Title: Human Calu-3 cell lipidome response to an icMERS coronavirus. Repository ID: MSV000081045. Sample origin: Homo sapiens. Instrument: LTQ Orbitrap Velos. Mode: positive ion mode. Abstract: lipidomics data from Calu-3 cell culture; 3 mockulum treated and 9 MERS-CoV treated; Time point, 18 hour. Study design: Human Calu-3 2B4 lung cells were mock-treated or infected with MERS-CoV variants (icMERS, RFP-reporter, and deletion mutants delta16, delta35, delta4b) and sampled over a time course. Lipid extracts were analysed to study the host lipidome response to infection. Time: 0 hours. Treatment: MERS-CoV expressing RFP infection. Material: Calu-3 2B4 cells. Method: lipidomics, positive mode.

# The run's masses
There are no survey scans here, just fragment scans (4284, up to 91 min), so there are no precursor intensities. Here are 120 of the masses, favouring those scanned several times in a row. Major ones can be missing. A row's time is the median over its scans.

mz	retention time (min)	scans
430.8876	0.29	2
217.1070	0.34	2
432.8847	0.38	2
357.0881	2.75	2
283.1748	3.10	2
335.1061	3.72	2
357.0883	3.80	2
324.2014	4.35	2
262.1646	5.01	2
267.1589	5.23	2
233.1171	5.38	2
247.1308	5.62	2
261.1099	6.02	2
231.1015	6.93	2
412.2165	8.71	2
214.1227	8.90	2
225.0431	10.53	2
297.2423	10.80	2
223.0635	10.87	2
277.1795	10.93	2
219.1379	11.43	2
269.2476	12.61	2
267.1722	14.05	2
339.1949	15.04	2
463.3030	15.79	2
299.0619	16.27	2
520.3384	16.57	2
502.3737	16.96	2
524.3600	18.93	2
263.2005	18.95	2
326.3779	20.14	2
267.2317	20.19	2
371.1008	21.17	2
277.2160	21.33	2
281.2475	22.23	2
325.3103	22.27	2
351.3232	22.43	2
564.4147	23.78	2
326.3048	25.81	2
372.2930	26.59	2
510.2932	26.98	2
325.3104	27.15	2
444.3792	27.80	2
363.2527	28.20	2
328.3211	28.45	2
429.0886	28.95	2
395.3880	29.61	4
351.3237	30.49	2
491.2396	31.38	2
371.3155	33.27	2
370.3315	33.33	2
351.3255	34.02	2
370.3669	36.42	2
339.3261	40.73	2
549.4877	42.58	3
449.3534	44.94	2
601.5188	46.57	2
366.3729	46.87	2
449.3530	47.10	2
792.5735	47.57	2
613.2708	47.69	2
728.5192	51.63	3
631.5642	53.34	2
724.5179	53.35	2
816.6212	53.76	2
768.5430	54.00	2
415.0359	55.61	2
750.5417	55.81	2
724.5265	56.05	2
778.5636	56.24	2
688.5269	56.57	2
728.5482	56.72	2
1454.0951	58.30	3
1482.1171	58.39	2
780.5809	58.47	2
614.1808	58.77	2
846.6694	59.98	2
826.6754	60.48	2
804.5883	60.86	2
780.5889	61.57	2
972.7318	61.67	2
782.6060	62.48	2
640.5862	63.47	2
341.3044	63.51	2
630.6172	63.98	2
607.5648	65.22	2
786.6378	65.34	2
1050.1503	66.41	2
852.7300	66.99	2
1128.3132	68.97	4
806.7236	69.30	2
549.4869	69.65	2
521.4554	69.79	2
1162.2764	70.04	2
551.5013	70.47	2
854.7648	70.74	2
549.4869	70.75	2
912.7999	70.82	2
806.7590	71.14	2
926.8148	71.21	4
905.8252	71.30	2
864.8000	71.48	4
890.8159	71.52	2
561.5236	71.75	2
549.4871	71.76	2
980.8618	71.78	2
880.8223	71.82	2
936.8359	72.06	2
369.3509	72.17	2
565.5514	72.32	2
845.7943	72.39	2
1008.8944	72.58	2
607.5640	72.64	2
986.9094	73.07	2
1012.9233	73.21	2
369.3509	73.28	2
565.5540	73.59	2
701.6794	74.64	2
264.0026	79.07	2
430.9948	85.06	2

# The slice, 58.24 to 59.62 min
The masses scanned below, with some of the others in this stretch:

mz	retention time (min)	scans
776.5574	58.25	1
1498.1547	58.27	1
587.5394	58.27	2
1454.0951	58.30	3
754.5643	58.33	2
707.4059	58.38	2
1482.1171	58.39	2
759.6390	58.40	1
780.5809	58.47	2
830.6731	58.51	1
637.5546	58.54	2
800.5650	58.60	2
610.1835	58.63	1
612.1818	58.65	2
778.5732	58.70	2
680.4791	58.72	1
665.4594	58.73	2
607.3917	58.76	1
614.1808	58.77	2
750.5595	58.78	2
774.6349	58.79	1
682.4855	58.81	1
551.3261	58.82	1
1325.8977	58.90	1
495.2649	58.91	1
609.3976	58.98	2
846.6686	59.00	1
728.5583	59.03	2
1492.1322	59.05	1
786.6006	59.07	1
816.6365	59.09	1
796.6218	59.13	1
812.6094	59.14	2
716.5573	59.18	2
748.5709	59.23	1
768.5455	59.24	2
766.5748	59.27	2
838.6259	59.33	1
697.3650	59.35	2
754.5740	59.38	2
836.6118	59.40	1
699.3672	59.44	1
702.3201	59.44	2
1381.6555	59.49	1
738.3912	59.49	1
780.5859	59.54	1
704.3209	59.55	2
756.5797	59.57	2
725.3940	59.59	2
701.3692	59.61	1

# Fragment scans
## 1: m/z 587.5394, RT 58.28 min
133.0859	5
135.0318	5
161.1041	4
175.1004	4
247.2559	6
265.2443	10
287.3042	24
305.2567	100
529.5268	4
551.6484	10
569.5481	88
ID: Ion formula probably C39H71O3+. This scan alone may not settle the call. Much of the strong signal is not assigned to this ion.

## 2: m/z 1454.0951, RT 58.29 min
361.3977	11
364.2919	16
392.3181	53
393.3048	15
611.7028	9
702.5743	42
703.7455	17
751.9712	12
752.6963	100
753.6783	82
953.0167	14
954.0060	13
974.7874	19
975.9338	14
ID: Ion formula probably C80H156N2NaO14P2+. This ion alone may not settle the call. Much of the strong signal is not assigned to this ion.

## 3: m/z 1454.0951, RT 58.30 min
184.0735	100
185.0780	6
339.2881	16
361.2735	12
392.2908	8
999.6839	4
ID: Ion formula probably C80H156N2NaO14P2+.

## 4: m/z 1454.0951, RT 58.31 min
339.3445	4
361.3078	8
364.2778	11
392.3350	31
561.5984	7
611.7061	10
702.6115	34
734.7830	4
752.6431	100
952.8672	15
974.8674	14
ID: Ion formula probably C80H156N2NaO14P2+. This ion alone may not settle the call. Much of the strong signal is not assigned to this ion.

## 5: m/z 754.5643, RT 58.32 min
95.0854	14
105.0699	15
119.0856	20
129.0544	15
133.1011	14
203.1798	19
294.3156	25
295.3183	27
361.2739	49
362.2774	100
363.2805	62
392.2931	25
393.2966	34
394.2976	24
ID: Low-mass fragments fit 133.1011 C10H13+, 129.0544 C6H9O3+, 119.0856 C9H11+, 105.0699 C8H9+, 95.0854 C7H11+. No formula scored well. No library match.

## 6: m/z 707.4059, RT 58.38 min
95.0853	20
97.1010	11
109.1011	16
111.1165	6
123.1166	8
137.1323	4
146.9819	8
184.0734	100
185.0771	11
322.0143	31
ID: Low-mass fragments fit 123.1166 C9H15+, 111.1165 C8H15+, 109.1011 C8H13+, 97.1010 C7H13+, 95.0853 C7H11+. No formula scored well. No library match.

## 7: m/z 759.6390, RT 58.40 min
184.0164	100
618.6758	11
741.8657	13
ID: Tentatively the lipid SM 38:1;O2 (C43H87N2O6P, [M+H]+). This scan alone may not settle the call. Confidence 0.59.
Peak formulas, by exact mass: 184.0164: C7H7NO3P+

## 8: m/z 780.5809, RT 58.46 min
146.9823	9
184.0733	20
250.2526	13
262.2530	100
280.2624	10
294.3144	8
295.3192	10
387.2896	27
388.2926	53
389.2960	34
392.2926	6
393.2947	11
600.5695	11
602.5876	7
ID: Ion formula probably C45H81NO7P+. What was isolated is the M+2 isotope of that ion. Confidence 0.76.

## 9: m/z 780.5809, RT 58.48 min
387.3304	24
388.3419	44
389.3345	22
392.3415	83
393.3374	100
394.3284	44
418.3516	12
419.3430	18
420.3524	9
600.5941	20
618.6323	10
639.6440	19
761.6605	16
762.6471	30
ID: Ion formula probably C45H81NO7P+. What was isolated is the M+2 isotope of that ion. Confidence 0.84.

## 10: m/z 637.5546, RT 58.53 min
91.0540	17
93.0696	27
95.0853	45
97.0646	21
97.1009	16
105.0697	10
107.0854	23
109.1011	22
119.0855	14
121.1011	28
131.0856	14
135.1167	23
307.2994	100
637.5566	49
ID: Ion formula probably C43H73O3+.
Peak formulas, by exact mass: 637.5566: C43H73O3+ precursor; 307.2994: C21H39O+; 135.1167: C10H15+; 131.0856: C10H11+; 121.1011: C9H13+; 119.0855: C9H11+; 109.1011: C8H13+; 107.0854: C8H11+; 105.0697: C8H9+; 97.1009: C7H13+; 97.0646: C6H9O+; 95.0853: C7H11+; 93.0696: C7H9+; 91.0540: C7H7+

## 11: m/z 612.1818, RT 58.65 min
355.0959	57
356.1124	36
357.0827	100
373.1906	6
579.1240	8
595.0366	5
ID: Reads as siloxane background ion. This scan alone may not settle the call. Confidence 0.93.

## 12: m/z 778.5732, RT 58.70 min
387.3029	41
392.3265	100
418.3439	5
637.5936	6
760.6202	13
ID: Ion formula probably C45H81NO7P+. This scan alone may not settle the call.

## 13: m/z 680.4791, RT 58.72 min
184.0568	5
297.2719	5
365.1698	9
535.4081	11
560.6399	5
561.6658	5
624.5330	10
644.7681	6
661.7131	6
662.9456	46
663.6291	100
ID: Ion formula probably C42H67NO4P+. This ion alone may not settle the call. Much of the strong signal is not assigned to this ion.

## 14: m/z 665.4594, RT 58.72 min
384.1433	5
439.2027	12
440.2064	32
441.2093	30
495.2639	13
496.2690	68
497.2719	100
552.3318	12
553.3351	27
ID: Ion formula C42H64O4P+; adduct and structure open. What was isolated is the M+2 isotope of that ion.

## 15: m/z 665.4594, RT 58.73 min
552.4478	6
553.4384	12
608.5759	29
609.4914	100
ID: Ion formula probably C42H64O4P+. What was isolated is the M+2 isotope of that ion.

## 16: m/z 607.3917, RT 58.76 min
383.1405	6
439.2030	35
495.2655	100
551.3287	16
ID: Likely formula C38H55O4P ([M+H]+, ion C38H56O4P+). Confidence 0.88.
Chance of each structure for C38H55O4P [M+H]+: 16% CC(C)(C)c1ccc(OP(=O)(Oc2ccc(C(C)(C)C)cc2C(C)(C)C)Oc2ccc(C(C)(C)C)cc2C(C)(C)C)cc1 (in silico); 4% (2-tert-butylphenyl) bis(2,4-ditert-butylphenyl) phosphate, CC(C)(C)c1ccc(OP(=O)(Oc2ccccc2C(C)(C)C)Oc2ccc(C(C)(C)C)cc2C(C)(C)C)c(C(C)(C)C)c1; 80% not listed
Peak formulas, by exact mass: 551.3287: C34H48O4P+ (C4H8 lost); 495.2655: C30H40O4P+; 439.2030: C26H32O4P+; 383.1405: C22H24O4P+

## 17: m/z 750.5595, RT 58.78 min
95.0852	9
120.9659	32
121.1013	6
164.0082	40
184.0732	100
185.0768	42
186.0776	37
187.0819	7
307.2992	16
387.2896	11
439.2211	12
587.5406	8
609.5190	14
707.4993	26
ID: Low-mass fragments fit 121.1013 C9H13+, 95.0852 C7H11+. No formula scored well. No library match.

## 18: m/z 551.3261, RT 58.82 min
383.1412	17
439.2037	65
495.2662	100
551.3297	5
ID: Tentatively bis(2,4-ditert-butylphenyl) phenyl phosphate, CC(C)(C)c1ccc(OP(=O)(Oc2ccccc2)Oc2ccc(C(C)(C)C)cc2C(C)(C)C)c(C(C)(C)C)c1 (C34H47O4P, [M+H]+). Confidence 0.55. Likely class: Organic phosphoric acids and derivatives.
Chance of each structure for C34H47O4P [M+H]+: 55% bis(2,4-ditert-butylphenyl) phenyl phosphate, CC(C)(C)c1ccc(OP(=O)(Oc2ccccc2)Oc2ccc(C(C)(C)C)cc2C(C)(C)C)c(C(C)(C)C)c1; 45% not listed
Peak formulas, by exact mass: 551.3297: C34H48O4P+ precursor; 495.2662: C30H40O4P+ (C4H8 lost); 439.2037: C26H32O4P+; 383.1412: C22H24O4P+

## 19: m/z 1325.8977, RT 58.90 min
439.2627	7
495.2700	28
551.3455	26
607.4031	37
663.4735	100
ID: Ion formula probably C84H127O8P2+. This ion alone may not settle the call. Much of the strong signal is not assigned to this ion.

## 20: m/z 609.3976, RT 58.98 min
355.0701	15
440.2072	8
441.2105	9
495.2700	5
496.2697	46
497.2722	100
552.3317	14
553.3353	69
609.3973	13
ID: Ion formula probably C38H56O4P+. What was isolated is the M+2 isotope of that ion.

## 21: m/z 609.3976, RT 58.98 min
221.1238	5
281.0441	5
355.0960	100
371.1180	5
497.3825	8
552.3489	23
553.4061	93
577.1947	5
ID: Ion formula probably C38H56O4P+. What was isolated is the M+2 isotope of that ion.

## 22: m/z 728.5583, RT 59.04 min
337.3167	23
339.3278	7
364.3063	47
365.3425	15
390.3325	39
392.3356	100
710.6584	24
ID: Ion formula probably C41H79NO7P+. This scan alone may not settle the call.

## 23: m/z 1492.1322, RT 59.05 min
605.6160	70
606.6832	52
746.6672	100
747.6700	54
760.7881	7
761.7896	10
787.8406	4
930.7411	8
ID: Ion formula probably C82H161N2O16P2+. This ion alone may not settle the call. Much of the strong signal is not assigned to this ion.

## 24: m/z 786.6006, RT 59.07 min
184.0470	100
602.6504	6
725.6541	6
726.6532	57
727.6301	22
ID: Ion formula probably C44H85NO8P+. Much of the strong signal is not assigned to this ion.

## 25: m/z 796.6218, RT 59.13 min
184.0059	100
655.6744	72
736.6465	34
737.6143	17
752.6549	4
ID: Ion formula probably C46H87NO7P+. This scan alone may not settle the call.

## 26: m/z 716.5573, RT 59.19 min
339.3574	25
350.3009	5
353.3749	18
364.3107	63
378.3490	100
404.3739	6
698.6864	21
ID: Likely formula C40H78NO7P ([M+H]+, ion C40H79NO7P+). This scan alone may not settle the call. Confidence 0.93.
Peak formulas, by exact mass: 404.3739: C23H50NO4+

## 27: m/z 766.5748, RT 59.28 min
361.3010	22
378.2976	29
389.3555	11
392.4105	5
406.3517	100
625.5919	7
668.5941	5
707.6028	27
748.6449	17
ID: Ion formula probably C44H81NO7P+. This scan alone may not settle the call.

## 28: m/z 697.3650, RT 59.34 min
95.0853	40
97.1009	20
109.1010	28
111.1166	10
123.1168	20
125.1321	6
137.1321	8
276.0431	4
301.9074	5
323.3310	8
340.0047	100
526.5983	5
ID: Low-mass fragments fit 137.1321 C10H17+, 125.1321 C9H17+, 123.1168 C9H15+, 111.1166 C8H15+, 109.1010 C8H13+, 97.1009 C7H13+, 95.0853 C7H11+. No formula scored well. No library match.

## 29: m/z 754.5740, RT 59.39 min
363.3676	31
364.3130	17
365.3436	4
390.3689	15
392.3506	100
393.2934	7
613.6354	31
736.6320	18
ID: Ion formula C43H81NO7P+; adduct and structure open. Confidence 0.98. Likely class: Glycerophospholipids. This scan alone may not settle the call.
Peak formulas, by exact mass: 392.3506: C25H46NO2+

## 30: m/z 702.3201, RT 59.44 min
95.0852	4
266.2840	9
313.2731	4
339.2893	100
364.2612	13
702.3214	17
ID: Candidate ion formulas, none certain: C31H54NNaO13P+, score 0.17. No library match.

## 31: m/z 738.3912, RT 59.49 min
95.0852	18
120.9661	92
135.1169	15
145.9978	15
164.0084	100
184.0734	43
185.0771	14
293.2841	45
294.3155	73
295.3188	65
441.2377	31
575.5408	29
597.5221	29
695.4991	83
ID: Low-mass fragments fit 135.1169 C10H15+, 95.0852 C7H11+. No formula scored well. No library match.

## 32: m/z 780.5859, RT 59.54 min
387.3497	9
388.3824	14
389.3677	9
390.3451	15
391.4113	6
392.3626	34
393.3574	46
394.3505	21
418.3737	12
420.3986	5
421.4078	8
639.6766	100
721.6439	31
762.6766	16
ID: Ion formula probably C45H83NO7P+. This scan alone may not settle the call. Much of the strong signal is not assigned to this ion.

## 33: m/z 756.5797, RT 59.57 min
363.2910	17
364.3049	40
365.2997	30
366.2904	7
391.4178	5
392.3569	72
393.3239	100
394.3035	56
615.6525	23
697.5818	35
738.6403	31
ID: Ion formula probably C43H81NO7P+. What was isolated is the M+2 isotope of that ion.

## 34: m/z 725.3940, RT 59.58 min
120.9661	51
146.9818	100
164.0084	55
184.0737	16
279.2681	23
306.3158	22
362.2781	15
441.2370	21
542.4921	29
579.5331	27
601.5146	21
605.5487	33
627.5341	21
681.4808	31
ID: No formula scored well. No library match.

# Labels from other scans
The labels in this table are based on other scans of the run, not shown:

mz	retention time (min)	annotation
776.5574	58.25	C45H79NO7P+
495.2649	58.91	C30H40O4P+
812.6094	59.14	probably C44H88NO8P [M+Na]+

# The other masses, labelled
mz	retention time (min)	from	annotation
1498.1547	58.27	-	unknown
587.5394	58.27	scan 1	tentatively C39H71O3+ (the spectrum may be mixed)
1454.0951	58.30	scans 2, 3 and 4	tentatively C80H156N2NaO14P2+ (the spectrum may be mixed)
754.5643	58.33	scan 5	unknown
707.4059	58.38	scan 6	unknown
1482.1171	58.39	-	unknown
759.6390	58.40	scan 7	tentatively SM 38:1;O2, C43H87N2O6P [M+H]+
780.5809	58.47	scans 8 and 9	perhaps an isotope peak of C45H81NO7P+
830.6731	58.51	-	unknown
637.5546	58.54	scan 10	tentatively C43H73O3+
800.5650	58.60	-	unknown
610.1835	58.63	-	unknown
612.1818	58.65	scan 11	probably a siloxane background ion
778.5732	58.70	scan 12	tentatively C45H81NO7P+
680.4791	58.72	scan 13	tentatively C42H67NO4P+ (the spectrum may be mixed)
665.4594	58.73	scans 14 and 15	perhaps an isotope peak of C42H64O4P+
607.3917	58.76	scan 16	probably C38H55O4P [M+H]+
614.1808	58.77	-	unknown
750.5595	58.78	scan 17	unknown
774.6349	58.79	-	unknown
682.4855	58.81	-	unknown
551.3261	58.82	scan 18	tentatively bis(2,4-ditert-butylphenyl) phenyl phosphate, C34H47O4P [M+H]+, usually a lab contaminant
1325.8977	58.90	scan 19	tentatively C84H127O8P2+ (the spectrum may be mixed)
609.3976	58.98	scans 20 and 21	perhaps an isotope peak of C38H56O4P+
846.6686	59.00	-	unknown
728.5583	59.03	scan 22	tentatively C41H79NO7P+
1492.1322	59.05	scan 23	tentatively C82H161N2O16P2+ (the spectrum may be mixed)
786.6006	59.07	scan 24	tentatively C44H85NO8P+ (the spectrum may be mixed)
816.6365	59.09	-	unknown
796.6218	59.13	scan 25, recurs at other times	tentatively C46H87NO7P+ (perhaps background, or a peak's tail)
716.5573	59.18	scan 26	probably C40H78NO7P [M+H]+
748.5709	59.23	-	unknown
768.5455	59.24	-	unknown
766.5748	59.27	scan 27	tentatively C44H81NO7P+
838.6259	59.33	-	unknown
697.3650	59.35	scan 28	unknown
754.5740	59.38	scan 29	probably C43H81NO7P+
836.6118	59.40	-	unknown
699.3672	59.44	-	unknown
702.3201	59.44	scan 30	unknown
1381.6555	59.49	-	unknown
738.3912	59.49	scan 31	unknown
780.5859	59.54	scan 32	tentatively C45H83NO7P+ (the spectrum may be mixed)
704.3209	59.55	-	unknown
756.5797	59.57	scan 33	perhaps an isotope peak of C43H81NO7P+
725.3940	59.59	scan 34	unknown
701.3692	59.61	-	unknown